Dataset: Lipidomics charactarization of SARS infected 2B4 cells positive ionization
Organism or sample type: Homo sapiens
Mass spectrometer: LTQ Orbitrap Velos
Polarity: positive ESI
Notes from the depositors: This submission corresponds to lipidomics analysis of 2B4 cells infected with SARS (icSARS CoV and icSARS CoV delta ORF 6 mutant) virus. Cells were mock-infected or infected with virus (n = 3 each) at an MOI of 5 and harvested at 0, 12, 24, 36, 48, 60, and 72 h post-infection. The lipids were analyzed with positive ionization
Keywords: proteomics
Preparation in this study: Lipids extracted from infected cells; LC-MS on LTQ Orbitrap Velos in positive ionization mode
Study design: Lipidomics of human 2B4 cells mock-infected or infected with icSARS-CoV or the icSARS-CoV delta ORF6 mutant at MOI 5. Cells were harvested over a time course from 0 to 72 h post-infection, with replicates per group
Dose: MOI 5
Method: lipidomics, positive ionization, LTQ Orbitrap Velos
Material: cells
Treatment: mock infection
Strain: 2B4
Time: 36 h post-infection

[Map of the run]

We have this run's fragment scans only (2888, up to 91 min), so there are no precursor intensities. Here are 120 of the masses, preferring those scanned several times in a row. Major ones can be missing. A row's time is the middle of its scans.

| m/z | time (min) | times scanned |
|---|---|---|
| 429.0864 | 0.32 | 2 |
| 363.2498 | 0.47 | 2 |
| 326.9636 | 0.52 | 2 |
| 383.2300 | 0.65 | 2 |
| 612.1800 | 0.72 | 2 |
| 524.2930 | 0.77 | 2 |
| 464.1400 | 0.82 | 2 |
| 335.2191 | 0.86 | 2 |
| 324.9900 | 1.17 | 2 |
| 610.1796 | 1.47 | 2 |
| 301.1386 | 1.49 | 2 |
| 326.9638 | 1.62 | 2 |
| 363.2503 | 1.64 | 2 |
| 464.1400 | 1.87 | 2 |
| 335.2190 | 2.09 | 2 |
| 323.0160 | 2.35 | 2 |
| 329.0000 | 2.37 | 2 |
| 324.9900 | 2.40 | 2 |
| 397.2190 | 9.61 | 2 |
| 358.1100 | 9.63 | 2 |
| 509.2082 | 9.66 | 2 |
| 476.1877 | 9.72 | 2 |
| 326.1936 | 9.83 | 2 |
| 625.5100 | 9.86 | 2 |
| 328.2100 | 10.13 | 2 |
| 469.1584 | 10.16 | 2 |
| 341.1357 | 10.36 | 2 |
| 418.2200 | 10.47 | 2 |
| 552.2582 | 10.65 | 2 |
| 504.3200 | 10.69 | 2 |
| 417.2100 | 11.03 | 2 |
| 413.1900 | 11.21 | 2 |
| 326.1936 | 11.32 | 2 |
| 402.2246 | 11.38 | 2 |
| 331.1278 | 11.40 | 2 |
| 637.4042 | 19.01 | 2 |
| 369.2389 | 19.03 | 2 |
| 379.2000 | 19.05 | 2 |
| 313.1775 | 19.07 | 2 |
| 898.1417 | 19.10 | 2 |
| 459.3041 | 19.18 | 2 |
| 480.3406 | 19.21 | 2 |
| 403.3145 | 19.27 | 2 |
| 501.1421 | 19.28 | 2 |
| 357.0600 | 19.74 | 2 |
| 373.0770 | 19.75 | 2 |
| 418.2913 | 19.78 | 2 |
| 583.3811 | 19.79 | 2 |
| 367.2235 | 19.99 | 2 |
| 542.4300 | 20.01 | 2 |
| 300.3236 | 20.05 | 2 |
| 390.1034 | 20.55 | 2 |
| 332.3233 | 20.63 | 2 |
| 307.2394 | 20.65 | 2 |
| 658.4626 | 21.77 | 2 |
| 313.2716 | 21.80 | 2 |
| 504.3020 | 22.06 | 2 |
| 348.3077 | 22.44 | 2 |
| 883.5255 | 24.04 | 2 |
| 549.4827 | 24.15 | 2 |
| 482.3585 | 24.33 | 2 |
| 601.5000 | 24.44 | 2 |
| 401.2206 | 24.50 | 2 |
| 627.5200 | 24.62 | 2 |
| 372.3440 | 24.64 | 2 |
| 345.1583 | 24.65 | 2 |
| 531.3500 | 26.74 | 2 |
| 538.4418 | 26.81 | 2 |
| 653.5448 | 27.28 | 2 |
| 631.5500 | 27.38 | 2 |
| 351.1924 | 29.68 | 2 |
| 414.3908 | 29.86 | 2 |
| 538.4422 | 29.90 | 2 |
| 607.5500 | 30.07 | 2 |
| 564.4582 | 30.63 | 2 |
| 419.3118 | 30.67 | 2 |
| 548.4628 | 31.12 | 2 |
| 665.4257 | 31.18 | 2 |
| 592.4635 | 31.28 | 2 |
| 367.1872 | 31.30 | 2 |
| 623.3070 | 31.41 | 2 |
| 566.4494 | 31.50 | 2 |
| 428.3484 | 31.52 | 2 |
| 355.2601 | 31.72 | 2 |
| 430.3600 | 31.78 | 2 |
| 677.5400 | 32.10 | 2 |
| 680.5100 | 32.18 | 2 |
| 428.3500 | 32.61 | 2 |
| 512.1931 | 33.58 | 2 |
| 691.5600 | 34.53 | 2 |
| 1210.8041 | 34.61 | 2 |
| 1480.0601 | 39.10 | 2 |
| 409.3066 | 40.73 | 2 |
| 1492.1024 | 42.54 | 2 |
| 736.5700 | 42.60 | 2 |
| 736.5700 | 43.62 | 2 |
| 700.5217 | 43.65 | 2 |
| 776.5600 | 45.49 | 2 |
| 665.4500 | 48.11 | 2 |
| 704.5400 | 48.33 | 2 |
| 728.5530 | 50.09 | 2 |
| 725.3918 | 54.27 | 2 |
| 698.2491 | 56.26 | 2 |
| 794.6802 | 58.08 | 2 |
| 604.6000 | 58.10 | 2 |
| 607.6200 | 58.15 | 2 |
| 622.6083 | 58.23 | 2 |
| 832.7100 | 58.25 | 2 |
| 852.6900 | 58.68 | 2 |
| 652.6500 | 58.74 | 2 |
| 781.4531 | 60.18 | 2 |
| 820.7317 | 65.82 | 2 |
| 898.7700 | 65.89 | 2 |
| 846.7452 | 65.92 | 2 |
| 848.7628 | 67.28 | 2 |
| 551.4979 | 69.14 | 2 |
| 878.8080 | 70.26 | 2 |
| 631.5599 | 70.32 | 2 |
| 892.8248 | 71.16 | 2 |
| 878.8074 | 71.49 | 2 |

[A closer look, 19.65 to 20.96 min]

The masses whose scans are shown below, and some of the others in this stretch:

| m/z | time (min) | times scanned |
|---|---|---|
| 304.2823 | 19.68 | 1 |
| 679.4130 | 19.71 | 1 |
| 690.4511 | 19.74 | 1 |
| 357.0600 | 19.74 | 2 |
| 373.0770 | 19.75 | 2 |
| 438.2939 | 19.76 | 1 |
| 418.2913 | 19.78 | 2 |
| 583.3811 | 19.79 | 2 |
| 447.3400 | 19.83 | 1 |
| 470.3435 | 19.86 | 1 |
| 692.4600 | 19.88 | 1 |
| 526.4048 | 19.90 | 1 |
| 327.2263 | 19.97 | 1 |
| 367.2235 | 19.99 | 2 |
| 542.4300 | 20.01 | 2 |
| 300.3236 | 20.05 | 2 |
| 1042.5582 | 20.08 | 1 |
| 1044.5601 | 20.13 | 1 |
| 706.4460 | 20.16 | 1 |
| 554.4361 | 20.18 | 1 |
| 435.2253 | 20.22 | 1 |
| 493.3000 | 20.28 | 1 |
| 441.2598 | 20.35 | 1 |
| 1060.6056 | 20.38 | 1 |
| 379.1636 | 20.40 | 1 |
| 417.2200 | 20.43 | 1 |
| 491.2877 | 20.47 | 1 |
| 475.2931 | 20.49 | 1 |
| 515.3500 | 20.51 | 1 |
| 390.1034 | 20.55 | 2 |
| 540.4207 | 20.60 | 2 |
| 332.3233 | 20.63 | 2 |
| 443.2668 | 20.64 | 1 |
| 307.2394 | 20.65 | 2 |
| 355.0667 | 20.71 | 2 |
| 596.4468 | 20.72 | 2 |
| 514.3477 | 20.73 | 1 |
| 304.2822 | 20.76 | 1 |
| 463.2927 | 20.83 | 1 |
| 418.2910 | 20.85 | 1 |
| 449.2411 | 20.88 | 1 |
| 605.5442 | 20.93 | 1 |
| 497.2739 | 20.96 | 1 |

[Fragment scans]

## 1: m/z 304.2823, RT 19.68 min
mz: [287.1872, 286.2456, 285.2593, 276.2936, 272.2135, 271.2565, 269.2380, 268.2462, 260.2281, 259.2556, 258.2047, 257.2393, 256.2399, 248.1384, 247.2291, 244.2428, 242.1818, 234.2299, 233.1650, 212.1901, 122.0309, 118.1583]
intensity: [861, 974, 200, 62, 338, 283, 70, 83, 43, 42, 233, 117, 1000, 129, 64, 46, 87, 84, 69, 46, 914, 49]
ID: Tentative composition C17H38NO3+. A better scan would help confirm this.

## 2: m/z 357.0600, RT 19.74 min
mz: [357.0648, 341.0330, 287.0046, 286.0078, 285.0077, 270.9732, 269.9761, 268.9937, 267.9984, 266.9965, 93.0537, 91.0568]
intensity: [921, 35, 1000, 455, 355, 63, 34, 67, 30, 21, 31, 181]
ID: Reads as inorganic or metal-containing ion. A better scan would help confirm this.

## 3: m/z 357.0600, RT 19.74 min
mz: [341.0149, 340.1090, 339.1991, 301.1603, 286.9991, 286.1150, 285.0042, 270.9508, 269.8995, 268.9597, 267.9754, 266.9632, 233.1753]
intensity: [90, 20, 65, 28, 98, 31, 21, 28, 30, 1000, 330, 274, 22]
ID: Reads as inorganic or metal-containing ion. A better scan would help confirm this.

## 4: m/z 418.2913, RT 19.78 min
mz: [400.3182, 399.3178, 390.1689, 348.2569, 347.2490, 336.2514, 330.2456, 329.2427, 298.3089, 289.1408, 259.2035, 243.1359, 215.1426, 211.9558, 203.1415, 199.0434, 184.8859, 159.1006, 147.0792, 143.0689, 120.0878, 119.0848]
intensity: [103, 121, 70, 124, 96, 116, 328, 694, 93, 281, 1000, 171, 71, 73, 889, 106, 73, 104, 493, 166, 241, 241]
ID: Tentative composition C25H40NO4+. A better scan would help confirm this.
Ranked candidates for C25H36O4 [M+NH4]+: Lenabasum, CCCCCCC(C)(C)c1cc(O)c2c(c1)OC(C)(C)C1CC=C(C(=O)O)CC21, p=35%; other, p=65%
Fragment ions: 119.0848 C9H11+; 143.0689 C7H11O3+; 147.0792 C10H11O+; 159.1006 C8H15O3+; 203.1415 C14H19O+; 243.1359 C16H19O2+; 259.2035 C18H27O+; 289.1408 C17H21O4+; 336.2514 C20H34NO3+ loss of C5H6O

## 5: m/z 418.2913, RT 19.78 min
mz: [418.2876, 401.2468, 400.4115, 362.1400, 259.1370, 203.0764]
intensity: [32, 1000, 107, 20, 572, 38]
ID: Tentative composition C25H40NO4+. A better scan would help confirm this. Some main peaks are unassigned, so the spectrum may be mixed.

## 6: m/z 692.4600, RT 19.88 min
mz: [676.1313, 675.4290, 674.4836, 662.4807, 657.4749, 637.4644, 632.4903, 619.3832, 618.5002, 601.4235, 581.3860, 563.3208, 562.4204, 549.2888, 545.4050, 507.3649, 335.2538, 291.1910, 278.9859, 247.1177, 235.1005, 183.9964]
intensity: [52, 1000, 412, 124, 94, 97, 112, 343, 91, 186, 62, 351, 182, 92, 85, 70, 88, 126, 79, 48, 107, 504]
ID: Tentative composition C41H62N3O6+. A better scan would help confirm this.

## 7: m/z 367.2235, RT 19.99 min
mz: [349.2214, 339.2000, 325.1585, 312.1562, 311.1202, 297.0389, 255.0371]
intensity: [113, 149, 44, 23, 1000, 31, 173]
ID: Tentative composition C24H31O3+. Another ion of the same compound would help confirm this. Some main peaks are unassigned, so the spectrum may be mixed.

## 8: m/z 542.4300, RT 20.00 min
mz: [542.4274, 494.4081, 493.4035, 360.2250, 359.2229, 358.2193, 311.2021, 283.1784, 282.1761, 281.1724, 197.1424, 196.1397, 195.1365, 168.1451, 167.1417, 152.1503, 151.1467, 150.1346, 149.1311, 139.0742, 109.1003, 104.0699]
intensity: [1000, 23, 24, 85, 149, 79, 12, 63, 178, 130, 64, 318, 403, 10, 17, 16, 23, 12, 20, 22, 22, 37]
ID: Low-mass fragments fit 151.1467 C11H19+, 109.1003 C8H13+, 104.0699 C4H10NO2+.

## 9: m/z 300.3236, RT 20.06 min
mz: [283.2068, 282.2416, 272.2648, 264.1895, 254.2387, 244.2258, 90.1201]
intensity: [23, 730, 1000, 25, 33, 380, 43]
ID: Ion formula C19H42NO+; adduct and structure open. A better scan would help confirm this.

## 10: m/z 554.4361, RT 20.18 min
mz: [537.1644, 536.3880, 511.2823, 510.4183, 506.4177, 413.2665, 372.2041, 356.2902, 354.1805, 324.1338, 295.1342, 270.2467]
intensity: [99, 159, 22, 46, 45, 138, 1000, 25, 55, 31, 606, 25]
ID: Tentative composition C32H60NO6+. A better scan would help confirm this.

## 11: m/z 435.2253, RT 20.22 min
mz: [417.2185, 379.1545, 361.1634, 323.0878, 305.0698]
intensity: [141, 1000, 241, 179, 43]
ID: Candidate ion formulas, none certain: C26H31N2O4+ 0.11.

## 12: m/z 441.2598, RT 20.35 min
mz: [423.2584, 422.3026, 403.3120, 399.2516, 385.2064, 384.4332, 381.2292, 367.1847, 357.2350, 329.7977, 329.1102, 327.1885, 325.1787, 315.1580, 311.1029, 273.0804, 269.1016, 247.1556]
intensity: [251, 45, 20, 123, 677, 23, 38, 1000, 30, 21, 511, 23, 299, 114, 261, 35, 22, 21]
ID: Ion formula C27H37O5+; adduct and structure open. A better scan would help confirm this. Some main peaks are unassigned, so the spectrum may be mixed.

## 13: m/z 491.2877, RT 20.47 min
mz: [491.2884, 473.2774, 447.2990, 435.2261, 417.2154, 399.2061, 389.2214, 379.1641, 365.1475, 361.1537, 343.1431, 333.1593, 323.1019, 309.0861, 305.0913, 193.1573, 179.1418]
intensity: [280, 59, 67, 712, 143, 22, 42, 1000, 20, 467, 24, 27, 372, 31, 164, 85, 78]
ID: Ion C28H44O5P+, likely [M+H]+ of C28H43O5P; structure open.
Fragment ions: 179.1418 C12H19O+; 193.1573 C13H21O+; 305.0913 C16H18O4P+; 323.1019 C16H20O5P+; 361.1537 C20H26O4P+; 379.1641 C20H28O5P+; 389.2214 C23H34O3P+; 417.2154 C24H34O4P+ loss of C4H10O; 435.2261 C24H36O5P+ loss of C4H8; 447.2990 C27H44O3P+ loss of CO2; 473.2774 C28H42O4P+ loss of H2O; 491.2884 precursor

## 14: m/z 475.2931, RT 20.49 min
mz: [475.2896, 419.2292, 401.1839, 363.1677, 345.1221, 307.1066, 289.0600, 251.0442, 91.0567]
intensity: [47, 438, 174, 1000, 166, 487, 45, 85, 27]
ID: Ion C28H44O4P+, likely [M+H]+ of C28H43O4P; structure open. Some main peaks are unassigned, so the spectrum may be mixed.

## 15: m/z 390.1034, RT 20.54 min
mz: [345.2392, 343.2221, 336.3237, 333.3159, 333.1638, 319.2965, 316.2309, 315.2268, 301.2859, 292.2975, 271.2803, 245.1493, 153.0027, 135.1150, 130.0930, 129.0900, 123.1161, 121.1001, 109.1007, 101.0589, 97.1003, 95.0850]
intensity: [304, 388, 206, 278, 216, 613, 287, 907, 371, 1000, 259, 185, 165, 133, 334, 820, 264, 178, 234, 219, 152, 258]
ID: Low-mass fragments fit 129.0900 C7H13O2+, 123.1161 C9H15+, 121.1001 C9H13+, 109.1007 C8H13+, 101.0589 C5H9O2+, 97.1003 C7H13+, 95.0850 C7H11+.

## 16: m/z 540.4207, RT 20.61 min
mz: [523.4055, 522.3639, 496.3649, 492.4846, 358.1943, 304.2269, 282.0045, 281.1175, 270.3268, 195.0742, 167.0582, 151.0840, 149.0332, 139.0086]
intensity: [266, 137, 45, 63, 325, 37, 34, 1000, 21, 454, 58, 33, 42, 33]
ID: Tentative composition C31H58NO6+. A better scan would help confirm this.

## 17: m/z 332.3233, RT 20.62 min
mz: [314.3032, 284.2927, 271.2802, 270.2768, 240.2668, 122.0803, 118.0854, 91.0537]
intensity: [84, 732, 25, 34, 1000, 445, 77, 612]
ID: Low-mass fragments fit 122.0803 C4H12NO3+, 118.0854 C5H12NO2+, 91.0537 C7H7+.

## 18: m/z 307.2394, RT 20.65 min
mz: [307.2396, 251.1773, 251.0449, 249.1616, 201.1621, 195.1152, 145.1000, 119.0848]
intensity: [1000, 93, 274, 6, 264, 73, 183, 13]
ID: Neutral losses: C4H8 to 251.1773. Low-mass fragments fit 145.1000 C11H13+.

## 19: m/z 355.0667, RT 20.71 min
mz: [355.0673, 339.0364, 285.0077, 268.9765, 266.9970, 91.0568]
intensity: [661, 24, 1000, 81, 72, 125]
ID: Reads as siloxane background ion.

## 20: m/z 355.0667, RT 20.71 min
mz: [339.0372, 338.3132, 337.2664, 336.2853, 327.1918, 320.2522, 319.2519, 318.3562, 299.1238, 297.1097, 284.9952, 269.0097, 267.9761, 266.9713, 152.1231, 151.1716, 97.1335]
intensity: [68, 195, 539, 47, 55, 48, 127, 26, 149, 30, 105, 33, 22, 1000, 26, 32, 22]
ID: Reads as siloxane background ion. A better scan would help confirm this.

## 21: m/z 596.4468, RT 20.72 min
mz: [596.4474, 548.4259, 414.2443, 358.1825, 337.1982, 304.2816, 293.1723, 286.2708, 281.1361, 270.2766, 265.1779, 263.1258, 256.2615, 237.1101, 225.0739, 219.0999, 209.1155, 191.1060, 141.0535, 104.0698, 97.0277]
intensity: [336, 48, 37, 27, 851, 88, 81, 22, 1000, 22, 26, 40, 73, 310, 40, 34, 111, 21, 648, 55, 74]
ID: Low-mass fragments fit 141.0535 C7H9O3+, 104.0698 C4H10NO2+, 97.0277 C5H5O2+.

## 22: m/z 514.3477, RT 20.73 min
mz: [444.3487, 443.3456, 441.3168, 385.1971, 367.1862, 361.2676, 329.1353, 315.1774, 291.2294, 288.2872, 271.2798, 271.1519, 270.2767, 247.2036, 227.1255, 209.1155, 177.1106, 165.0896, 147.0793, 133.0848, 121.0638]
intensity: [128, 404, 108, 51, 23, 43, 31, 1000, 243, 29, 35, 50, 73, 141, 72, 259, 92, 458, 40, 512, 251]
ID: Ion C31H48NO5+, likely [M+NH4]+ of C31H44O5; structure open.
Fragment ions: 121.0638 C8H9O+; 147.0793 C10H11O+; 165.0896 C10H13O2+; 209.1155 C12H17O3+; 227.1255 C12H19O4+; 247.2036 C17H27O+; 270.2767 C17H36NO+; 271.1519 C14H23O5+; 291.2294 C19H31O2+; 385.1971 C23H29O5+

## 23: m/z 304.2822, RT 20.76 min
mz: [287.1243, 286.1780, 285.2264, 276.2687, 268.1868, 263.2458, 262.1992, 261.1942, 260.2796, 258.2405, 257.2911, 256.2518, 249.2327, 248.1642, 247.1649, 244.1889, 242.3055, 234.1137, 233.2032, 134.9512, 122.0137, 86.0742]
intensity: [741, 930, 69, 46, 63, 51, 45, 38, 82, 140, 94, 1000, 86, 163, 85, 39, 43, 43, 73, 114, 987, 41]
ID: Ion formula C17H38NO3+; adduct and structure open. A better scan would help confirm this.

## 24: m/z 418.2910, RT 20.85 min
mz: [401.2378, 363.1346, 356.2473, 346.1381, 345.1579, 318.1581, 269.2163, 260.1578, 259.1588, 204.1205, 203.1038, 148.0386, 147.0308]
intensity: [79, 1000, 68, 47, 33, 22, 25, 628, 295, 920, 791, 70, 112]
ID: Ion formula C25H40NO4+; adduct and structure open. A better scan would help confirm this. Some main peaks are unassigned, so the spectrum may be mixed.

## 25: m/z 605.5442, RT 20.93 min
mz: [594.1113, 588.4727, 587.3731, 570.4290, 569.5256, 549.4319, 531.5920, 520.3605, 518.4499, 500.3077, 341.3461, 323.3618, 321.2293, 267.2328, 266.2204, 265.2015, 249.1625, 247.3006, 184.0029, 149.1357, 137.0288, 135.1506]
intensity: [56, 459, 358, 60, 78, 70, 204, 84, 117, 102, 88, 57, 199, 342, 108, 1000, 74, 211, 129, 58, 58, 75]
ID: Ion formula C39H73O4+; adduct and structure open. A better scan would help confirm this.

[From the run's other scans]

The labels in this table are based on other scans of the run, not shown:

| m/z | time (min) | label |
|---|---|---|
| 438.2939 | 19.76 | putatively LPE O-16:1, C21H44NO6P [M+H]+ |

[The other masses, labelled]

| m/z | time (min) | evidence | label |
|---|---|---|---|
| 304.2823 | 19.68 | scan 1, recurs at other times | tentatively C17H38NO3+ (perhaps background, or a peak's tail) |
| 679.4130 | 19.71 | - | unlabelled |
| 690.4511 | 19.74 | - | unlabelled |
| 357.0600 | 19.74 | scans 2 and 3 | probably an inorganic or metal-containing ion |
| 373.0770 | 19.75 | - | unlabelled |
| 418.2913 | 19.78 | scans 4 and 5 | tentatively C25H40NO4+ |
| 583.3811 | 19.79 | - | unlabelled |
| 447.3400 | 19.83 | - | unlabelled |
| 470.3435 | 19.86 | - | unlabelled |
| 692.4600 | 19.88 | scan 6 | tentatively C41H62N3O6+ |
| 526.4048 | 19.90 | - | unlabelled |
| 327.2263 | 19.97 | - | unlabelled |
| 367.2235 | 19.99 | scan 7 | tentatively C24H31O3+ (the spectrum may be mixed) |
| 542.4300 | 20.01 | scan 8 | unlabelled |
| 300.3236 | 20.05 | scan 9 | probably C19H42NO+ |
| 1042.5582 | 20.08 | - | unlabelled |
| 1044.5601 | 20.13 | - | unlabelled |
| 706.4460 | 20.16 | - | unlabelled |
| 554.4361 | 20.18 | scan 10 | tentatively C32H60NO6+ |
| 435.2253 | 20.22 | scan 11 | unlabelled |
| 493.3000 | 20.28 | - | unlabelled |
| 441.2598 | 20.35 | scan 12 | probably C27H37O5+ (the spectrum may be mixed) |
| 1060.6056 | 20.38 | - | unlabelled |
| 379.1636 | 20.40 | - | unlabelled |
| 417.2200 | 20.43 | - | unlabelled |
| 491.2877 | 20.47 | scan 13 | probably C28H43O5P [M+H]+ |
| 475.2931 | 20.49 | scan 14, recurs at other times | probably C28H43O4P [M+H]+ (the spectrum may be mixed) (perhaps background, or a peak's tail) |
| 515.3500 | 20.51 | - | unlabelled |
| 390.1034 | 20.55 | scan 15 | unlabelled |
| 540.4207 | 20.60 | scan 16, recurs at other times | tentatively C31H58NO6+ (perhaps background, or a peak's tail) |
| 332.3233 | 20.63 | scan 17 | unlabelled |
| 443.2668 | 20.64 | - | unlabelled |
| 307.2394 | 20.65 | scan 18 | unlabelled |
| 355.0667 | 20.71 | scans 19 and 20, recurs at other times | probably a siloxane background ion (perhaps background, or a peak's tail) |
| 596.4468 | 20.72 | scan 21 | unlabelled |
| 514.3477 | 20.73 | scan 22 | probably C31H44O5 [M+NH4]+ |
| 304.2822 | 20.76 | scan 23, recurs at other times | probably C17H38NO3+ (perhaps background, or a peak's tail) |
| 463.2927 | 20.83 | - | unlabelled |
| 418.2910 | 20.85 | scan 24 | probably C25H40NO4+ (the spectrum may be mixed) |
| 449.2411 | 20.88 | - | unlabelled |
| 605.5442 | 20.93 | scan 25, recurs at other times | probably C39H73O4+ (perhaps background, or a peak's tail) |
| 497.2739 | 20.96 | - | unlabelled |